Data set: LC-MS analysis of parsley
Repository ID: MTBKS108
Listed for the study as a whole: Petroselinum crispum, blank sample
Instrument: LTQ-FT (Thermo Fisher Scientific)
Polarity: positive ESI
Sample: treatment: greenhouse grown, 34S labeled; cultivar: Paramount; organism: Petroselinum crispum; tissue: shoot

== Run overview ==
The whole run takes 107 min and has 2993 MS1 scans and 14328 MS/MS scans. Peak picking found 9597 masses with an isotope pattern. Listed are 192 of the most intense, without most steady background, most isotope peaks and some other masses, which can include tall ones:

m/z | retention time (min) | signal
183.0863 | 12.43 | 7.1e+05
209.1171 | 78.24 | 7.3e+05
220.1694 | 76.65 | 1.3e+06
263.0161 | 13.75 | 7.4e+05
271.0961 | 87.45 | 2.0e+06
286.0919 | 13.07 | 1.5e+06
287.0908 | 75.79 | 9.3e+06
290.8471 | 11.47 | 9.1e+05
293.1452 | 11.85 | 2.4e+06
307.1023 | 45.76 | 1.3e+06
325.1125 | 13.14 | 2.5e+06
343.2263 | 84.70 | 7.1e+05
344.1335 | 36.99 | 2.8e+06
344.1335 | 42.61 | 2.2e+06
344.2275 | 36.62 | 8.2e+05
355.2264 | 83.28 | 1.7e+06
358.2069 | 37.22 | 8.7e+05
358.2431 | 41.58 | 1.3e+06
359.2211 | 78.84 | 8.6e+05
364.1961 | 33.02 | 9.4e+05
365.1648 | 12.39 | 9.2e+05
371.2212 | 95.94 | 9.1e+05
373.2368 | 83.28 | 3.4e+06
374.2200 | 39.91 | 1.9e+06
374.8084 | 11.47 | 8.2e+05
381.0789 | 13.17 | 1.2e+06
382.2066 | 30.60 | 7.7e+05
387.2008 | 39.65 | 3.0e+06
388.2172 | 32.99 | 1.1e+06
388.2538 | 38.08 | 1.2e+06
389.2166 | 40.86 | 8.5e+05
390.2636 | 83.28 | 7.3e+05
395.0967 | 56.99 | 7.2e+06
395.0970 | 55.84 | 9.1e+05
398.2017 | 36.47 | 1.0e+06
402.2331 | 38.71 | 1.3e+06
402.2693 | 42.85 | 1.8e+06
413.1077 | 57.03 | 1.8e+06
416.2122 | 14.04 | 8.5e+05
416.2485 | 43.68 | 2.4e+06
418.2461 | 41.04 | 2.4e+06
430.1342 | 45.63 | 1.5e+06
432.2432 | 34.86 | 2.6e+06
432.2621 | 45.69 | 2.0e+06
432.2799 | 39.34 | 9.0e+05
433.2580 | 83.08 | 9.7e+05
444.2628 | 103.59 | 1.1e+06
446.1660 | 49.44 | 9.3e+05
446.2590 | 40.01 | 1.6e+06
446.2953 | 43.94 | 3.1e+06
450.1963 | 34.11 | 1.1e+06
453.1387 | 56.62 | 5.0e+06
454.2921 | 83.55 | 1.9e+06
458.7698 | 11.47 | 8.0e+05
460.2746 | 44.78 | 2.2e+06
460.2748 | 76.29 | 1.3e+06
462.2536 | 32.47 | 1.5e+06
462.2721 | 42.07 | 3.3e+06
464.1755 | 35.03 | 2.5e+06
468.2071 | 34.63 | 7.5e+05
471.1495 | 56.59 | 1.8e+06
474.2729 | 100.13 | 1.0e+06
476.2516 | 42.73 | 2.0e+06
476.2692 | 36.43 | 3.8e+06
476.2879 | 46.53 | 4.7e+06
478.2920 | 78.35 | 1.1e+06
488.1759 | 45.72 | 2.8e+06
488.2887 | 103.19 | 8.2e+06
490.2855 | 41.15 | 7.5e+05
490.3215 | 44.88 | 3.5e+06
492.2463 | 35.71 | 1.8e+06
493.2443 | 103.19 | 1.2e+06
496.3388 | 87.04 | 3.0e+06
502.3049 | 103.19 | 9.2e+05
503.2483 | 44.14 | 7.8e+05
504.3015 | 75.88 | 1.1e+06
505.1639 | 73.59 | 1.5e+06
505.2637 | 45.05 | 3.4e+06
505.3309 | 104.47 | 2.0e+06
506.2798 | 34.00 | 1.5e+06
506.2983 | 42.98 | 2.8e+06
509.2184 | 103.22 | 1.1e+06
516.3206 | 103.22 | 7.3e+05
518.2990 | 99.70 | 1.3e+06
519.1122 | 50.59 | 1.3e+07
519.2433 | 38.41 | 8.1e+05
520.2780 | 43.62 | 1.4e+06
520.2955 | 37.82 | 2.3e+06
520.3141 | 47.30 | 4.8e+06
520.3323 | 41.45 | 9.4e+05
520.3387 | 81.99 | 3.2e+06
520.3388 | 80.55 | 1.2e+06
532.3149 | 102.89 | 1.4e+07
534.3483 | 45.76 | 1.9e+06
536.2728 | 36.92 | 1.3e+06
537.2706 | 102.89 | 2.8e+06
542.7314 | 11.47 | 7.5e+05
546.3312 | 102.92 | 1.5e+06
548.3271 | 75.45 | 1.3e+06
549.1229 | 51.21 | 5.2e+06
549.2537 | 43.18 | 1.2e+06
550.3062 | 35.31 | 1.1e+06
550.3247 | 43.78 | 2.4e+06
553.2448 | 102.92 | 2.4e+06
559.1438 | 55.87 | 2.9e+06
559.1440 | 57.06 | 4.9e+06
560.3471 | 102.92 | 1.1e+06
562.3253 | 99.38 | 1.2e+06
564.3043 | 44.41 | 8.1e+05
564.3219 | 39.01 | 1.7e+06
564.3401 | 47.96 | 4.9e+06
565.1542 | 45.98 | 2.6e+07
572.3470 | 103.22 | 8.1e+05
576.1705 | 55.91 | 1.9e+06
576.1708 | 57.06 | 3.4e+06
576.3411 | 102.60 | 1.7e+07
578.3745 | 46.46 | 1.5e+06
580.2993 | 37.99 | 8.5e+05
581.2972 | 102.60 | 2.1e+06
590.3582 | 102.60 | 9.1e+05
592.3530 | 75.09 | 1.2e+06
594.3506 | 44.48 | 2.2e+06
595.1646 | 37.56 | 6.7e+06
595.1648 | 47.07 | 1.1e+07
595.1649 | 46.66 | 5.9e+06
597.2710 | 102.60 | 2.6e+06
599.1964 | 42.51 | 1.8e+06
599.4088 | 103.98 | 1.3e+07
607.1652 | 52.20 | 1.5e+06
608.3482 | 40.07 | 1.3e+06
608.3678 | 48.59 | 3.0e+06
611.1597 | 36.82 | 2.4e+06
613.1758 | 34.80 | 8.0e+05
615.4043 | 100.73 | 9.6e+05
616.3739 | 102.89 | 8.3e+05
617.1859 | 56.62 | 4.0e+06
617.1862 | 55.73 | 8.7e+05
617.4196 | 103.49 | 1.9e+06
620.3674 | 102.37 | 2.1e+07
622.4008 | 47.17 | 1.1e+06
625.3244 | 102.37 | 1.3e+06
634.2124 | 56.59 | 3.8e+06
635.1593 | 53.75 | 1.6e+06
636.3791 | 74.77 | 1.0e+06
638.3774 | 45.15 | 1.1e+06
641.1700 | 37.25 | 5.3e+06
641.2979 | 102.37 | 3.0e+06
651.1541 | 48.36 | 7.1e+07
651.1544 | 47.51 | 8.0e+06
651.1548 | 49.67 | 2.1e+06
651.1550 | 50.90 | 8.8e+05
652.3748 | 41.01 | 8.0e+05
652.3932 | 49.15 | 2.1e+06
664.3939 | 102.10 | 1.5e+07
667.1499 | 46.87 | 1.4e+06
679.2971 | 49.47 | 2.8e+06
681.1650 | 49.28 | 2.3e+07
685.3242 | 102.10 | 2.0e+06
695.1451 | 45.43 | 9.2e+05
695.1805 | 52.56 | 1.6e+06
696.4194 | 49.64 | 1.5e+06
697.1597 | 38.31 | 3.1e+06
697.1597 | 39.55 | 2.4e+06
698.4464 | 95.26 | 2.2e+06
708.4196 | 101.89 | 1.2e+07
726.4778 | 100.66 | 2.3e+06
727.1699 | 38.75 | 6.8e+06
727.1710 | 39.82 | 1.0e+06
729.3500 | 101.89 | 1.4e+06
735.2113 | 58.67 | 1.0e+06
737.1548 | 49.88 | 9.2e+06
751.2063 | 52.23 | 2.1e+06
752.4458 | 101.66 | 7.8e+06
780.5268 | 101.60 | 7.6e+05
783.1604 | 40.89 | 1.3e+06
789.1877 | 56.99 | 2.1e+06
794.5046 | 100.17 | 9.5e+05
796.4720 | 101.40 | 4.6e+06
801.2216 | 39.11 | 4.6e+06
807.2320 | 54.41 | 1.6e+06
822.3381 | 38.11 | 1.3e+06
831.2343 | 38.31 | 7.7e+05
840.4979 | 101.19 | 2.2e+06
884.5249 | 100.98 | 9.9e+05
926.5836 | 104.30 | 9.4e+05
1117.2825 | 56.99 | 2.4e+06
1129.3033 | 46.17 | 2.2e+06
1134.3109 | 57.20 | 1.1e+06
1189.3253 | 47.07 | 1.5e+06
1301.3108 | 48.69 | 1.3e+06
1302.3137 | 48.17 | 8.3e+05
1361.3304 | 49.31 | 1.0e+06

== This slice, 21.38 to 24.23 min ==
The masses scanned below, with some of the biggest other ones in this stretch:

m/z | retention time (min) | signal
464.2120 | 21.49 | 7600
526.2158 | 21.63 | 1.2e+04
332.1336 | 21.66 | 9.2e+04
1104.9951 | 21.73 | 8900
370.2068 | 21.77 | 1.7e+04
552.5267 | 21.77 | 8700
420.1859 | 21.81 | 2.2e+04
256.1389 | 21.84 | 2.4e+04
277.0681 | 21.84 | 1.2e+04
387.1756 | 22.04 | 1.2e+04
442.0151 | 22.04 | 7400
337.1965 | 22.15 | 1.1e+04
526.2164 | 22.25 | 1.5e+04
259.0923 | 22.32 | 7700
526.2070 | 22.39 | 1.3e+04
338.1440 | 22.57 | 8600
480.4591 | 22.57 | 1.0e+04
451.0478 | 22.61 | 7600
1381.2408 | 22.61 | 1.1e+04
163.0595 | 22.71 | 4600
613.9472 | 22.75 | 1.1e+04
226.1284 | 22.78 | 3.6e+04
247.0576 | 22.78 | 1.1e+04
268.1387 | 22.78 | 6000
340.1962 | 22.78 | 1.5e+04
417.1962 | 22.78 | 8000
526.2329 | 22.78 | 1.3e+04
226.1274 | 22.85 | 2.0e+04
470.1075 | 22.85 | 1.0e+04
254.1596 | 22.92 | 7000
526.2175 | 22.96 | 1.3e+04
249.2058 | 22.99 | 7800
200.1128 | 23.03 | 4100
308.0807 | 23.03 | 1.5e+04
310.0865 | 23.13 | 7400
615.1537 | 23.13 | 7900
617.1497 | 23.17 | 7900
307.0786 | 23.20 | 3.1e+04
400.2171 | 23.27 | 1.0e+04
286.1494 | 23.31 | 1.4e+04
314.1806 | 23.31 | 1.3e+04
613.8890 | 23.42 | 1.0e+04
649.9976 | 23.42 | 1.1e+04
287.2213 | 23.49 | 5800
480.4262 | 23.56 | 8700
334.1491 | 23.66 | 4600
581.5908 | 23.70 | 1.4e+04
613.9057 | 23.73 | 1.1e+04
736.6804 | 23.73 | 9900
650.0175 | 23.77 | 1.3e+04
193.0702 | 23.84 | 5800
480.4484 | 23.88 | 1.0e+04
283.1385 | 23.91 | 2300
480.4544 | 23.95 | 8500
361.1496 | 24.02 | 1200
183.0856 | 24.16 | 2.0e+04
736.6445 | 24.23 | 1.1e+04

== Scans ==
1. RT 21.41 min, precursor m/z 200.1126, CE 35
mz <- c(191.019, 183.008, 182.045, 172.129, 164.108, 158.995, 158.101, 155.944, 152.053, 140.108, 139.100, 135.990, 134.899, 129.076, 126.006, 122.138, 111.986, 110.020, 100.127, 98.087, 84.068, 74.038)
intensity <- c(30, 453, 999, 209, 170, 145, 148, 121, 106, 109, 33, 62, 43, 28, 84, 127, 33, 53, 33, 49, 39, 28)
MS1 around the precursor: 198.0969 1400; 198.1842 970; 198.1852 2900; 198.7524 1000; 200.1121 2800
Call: Mass differences fit C2H2O to 158.101.

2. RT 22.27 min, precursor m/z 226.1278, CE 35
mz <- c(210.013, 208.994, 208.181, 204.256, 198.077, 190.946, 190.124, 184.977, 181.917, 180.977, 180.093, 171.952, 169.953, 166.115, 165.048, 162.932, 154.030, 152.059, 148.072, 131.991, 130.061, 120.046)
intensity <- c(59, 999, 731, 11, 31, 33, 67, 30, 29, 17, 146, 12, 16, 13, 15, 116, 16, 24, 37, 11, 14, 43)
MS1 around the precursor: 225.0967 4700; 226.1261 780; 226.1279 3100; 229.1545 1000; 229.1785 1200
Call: Best ion formula, uncertain: C8H20NO6+. This scan alone may not settle the call. Some main peaks are unassigned, so the spectrum may be mixed.

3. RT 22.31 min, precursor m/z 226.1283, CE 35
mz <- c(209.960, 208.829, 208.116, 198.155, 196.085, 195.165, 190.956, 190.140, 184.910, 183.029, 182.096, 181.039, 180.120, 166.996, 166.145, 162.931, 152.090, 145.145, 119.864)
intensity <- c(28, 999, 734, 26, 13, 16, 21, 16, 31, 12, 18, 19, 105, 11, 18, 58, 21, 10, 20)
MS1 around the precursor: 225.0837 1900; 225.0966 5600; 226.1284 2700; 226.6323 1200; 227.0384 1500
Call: Best ion formula, uncertain: C8H20NO6+. This scan alone may not settle the call. Some main peaks are unassigned, so the spectrum may be mixed.

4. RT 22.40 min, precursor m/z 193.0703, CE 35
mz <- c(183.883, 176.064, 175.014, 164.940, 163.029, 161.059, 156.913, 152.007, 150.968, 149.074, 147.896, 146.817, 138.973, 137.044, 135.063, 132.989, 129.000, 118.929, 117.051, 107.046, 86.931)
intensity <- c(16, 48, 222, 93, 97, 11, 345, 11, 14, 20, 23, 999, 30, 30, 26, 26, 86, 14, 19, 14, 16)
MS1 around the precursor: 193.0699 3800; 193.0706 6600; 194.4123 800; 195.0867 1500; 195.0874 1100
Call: Best ion formula, uncertain: C7H13O6+. This scan alone may not settle the call. Some main peaks are unassigned, so the spectrum may be mixed.

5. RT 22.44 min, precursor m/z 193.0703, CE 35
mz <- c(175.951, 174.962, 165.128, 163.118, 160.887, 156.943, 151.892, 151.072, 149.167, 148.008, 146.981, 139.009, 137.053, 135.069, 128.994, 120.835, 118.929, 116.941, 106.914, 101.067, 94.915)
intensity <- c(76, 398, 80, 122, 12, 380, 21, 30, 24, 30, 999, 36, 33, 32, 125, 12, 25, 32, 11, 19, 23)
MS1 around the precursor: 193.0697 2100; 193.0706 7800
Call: Best ion formula, uncertain: C7H13O6+. This scan alone may not settle the call. Some main peaks are unassigned, so the spectrum may be mixed.

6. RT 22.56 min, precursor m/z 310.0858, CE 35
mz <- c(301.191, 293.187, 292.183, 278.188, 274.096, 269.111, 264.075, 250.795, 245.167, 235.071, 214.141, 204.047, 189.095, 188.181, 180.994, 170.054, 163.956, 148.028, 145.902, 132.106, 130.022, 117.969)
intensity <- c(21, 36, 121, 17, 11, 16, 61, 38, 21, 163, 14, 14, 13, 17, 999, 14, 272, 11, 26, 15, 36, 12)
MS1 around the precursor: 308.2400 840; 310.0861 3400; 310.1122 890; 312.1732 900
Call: Best ion formula, uncertain: C13H16N3O4S+. (p = 0.71)

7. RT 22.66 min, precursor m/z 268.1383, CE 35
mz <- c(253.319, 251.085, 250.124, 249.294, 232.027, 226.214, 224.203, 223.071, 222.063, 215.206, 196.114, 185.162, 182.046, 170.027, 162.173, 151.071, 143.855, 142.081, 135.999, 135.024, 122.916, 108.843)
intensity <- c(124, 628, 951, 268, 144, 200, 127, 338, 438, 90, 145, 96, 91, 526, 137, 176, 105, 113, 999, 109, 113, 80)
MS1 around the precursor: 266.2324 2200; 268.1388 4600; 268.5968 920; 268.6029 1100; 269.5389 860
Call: Best ion formula, uncertain: C10H22NO7+. Some main peaks are unassigned, so the spectrum may be mixed.

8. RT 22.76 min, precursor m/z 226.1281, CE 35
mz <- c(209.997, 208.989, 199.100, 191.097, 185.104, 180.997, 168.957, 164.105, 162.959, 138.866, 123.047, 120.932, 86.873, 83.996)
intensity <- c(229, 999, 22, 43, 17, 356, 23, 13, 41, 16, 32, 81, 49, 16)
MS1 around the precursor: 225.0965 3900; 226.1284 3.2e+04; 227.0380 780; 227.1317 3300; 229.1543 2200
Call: Best ion formula, uncertain: C8H20NO6+. Another ion of the same compound would help confirm this. Some main peaks are unassigned, so the spectrum may be mixed.

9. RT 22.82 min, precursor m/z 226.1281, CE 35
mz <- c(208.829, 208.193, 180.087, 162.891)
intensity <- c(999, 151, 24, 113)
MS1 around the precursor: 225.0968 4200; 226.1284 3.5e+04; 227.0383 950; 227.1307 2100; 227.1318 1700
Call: Best ion formula, uncertain: C8H20NO6+. Another ion of the same compound would help confirm this. Some main peaks are unassigned, so the spectrum may be mixed.

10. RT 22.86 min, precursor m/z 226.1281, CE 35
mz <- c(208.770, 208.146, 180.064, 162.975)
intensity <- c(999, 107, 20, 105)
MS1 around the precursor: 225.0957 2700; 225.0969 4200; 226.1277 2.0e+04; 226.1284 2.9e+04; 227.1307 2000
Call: Best ion formula, uncertain: C8H20NO6+. Another ion of the same compound would help confirm this. Some main peaks are unassigned, so the spectrum may be mixed.

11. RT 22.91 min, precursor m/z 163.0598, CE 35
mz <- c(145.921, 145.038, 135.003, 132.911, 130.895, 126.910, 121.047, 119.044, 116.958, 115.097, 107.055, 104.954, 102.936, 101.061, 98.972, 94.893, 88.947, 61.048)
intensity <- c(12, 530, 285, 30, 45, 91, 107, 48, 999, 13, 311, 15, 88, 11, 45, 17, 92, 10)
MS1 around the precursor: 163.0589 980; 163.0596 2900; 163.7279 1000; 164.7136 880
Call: Best ion formula, uncertain: C6H11O5+. This scan alone may not settle the call. Some main peaks are unassigned, so the spectrum may be mixed.

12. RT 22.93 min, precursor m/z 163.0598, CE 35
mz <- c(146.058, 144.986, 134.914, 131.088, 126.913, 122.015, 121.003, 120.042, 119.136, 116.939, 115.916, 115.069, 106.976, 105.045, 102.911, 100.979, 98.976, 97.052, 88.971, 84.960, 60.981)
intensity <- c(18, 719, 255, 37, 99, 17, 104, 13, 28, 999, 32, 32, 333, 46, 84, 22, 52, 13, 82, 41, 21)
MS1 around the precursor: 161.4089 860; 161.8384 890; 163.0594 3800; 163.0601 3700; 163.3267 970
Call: Best ion formula, uncertain: C6H11O5+. This scan alone may not settle the call. Some main peaks are unassigned, so the spectrum may be mixed. The spectrum may be mixed.

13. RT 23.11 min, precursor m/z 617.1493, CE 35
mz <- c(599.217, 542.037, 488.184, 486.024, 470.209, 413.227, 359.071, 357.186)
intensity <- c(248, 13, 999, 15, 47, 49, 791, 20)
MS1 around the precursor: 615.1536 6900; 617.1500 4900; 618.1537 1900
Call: Formula candidates: C33H31O8P2+ 0.11.

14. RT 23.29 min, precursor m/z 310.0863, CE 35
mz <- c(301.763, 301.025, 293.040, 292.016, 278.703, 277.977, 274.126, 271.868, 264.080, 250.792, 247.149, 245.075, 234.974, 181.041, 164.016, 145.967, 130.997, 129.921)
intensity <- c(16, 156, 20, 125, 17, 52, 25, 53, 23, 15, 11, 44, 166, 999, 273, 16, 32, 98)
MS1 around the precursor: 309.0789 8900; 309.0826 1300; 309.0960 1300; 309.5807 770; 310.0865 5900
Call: Formula candidates: C13H16N3O4S+ 0.20.

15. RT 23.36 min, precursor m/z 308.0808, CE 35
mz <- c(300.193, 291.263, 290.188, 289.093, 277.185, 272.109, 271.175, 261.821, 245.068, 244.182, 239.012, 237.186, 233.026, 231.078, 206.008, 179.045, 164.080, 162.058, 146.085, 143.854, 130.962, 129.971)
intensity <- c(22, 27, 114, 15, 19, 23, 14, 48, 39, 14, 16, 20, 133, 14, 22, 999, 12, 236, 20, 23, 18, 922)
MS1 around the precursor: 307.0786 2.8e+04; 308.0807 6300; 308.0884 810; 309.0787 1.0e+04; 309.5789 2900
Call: Unknown.

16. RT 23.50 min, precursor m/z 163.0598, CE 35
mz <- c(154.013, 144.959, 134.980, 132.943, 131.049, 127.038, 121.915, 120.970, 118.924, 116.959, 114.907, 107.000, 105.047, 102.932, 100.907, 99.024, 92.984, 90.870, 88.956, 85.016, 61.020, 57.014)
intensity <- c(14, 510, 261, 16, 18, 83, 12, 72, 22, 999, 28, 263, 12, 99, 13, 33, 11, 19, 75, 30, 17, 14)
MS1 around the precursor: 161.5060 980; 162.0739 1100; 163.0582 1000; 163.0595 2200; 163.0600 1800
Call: Best ion formula, uncertain: C6H11O5+. Another ion of the same compound would help confirm this. Some main peaks are unassigned, so the spectrum may be mixed. The spectrum may be mixed.

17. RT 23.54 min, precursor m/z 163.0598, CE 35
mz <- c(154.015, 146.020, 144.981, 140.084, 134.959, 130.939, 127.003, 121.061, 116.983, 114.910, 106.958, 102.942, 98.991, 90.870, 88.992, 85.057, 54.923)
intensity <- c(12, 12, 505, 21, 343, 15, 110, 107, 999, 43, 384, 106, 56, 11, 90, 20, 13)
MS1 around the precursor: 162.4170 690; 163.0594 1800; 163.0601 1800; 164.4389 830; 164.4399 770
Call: Best ion formula, uncertain: C6H11O5+. Another ion of the same compound would help confirm this. Some main peaks are unassigned, so the spectrum may be mixed. The spectrum may be mixed.

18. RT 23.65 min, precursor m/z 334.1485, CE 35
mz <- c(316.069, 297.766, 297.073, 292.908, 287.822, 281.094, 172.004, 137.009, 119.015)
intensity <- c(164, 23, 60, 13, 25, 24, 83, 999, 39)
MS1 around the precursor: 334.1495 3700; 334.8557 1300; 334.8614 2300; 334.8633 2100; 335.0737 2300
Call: [M+Na]+ of C13H21N5O4; best candidate, uncertain: Xanthinol, CN(CCO)CC(O)Cn1cnc2c1c(=O)n(C)c(=O)n2C. (p = 0.56) The spectrum may be mixed.
Ranked candidates for C13H21N5O4 [M+Na]+: Xanthinol, CN(CCO)CC(O)Cn1cnc2c1c(=O)n(C)c(=O)n2C 0.56; none of these 0.44

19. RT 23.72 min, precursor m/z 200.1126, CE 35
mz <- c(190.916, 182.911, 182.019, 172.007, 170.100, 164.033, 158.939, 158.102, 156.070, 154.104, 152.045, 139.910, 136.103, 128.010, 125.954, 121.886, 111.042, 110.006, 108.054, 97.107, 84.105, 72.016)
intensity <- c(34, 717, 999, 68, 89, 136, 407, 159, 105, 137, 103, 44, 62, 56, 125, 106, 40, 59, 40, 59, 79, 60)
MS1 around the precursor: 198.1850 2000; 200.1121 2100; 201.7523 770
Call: Mass differences fit C2H2O to 158.102.

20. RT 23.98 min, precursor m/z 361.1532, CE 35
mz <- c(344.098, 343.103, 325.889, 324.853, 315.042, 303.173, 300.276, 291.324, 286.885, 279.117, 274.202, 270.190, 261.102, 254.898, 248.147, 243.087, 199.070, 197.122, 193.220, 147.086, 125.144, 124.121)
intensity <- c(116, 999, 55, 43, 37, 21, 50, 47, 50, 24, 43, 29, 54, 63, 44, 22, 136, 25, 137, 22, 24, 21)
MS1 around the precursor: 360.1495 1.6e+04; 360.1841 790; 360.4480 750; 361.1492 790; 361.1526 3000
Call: Best ion formula, uncertain: C12H26NO11+. The selected precursor is its M+1 isotope peak.

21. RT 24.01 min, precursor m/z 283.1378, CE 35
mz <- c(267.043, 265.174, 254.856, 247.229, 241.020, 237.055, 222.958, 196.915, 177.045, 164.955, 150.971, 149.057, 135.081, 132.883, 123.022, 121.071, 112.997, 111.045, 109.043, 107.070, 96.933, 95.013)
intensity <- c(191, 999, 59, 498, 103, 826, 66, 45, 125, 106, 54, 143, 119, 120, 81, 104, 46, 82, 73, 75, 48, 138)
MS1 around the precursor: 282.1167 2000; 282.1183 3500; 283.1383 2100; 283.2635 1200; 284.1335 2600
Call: No annotation.

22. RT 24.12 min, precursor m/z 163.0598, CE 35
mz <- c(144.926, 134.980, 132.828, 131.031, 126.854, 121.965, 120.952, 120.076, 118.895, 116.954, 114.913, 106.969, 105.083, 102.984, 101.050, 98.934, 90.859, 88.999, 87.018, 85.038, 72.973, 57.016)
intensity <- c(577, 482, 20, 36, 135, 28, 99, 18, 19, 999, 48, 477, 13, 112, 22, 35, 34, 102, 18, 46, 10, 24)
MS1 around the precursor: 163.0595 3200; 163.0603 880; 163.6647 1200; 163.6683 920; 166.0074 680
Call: Best ion formula, uncertain: C6H11O5+. Another ion of the same compound would help confirm this. Some main peaks are unassigned, so the spectrum may be mixed.

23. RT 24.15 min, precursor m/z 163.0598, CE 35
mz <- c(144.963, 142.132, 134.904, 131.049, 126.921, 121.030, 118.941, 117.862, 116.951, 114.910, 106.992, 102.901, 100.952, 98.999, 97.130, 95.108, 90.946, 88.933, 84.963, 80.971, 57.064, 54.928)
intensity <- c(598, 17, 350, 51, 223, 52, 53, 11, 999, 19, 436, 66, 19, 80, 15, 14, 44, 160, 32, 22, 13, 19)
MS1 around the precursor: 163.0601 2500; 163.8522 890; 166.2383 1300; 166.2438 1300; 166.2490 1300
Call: Best ion formula, uncertain: C6H11O5+. Another ion of the same compound would help confirm this. Some main peaks are unassigned, so the spectrum may be mixed.

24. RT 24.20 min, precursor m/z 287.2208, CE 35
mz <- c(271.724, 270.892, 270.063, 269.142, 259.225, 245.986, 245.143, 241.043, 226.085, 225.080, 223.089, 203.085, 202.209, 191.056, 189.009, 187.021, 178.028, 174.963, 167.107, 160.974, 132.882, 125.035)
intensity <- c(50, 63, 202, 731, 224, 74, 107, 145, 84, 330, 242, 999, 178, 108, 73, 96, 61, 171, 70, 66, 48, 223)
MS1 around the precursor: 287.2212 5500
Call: Mass differences fit CO to 259.225.

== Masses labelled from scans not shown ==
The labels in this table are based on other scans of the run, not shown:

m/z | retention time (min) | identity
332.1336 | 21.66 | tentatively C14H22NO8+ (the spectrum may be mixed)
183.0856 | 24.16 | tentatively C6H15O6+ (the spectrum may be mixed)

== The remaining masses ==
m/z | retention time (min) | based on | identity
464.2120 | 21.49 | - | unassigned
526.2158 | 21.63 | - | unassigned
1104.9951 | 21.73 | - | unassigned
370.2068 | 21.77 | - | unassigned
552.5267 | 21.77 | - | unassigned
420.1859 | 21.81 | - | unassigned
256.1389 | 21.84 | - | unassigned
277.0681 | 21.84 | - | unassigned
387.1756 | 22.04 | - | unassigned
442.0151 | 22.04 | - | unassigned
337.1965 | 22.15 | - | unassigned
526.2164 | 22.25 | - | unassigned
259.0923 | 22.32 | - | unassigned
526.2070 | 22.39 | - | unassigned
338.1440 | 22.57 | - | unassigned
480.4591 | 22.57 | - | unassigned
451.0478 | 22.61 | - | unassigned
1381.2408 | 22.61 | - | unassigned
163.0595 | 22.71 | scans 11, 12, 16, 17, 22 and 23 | tentatively C6H11O5+ (the spectrum may be mixed)
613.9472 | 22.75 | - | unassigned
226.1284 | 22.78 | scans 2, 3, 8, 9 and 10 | tentatively C8H20NO6+ (the spectrum may be mixed), which with 247.0576 and 417.1962 fits [M+NH4]+ of C8H16O6
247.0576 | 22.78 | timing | probably [M+K]+ of the molecule that gives 226.1284 (tentatively C8H16O6)
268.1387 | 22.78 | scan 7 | tentatively C10H22NO7+ (the spectrum may be mixed)
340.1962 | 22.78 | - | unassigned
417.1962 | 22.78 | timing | probably [2M+H]+ of the molecule that gives 226.1284 (tentatively C8H16O6)
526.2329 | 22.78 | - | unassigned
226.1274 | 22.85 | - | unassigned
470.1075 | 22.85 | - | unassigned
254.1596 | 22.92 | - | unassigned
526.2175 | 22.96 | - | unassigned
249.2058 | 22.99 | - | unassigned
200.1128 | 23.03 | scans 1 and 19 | unassigned
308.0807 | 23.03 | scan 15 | unassigned
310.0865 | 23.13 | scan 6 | tentatively C13H16N3O4S+
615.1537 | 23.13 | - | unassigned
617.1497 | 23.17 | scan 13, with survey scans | probably an isotope peak of 615.1537
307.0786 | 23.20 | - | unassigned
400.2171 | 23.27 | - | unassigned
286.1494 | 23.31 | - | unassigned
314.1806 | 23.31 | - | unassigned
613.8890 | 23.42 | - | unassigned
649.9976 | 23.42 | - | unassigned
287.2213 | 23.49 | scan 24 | unassigned
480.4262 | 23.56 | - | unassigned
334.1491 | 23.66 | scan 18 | tentatively Xanthinol, C13H21N5O4 [M+Na]+ (the spectrum may be mixed)
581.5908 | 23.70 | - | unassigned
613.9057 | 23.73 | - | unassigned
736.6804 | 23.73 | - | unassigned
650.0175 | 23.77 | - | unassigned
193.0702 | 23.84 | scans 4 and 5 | tentatively C7H13O6+ (the spectrum may be mixed)
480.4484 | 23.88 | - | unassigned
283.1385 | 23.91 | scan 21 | unassigned
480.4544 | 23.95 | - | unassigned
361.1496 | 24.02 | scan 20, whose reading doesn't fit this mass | unassigned
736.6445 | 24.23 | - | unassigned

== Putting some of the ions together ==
- At 22.78 min, 3 masses probably come from one molecule, C8H16O6: 226.1284 [M+NH4]+, 247.0576 [M+K]+ and 417.1962 [2M+H]+.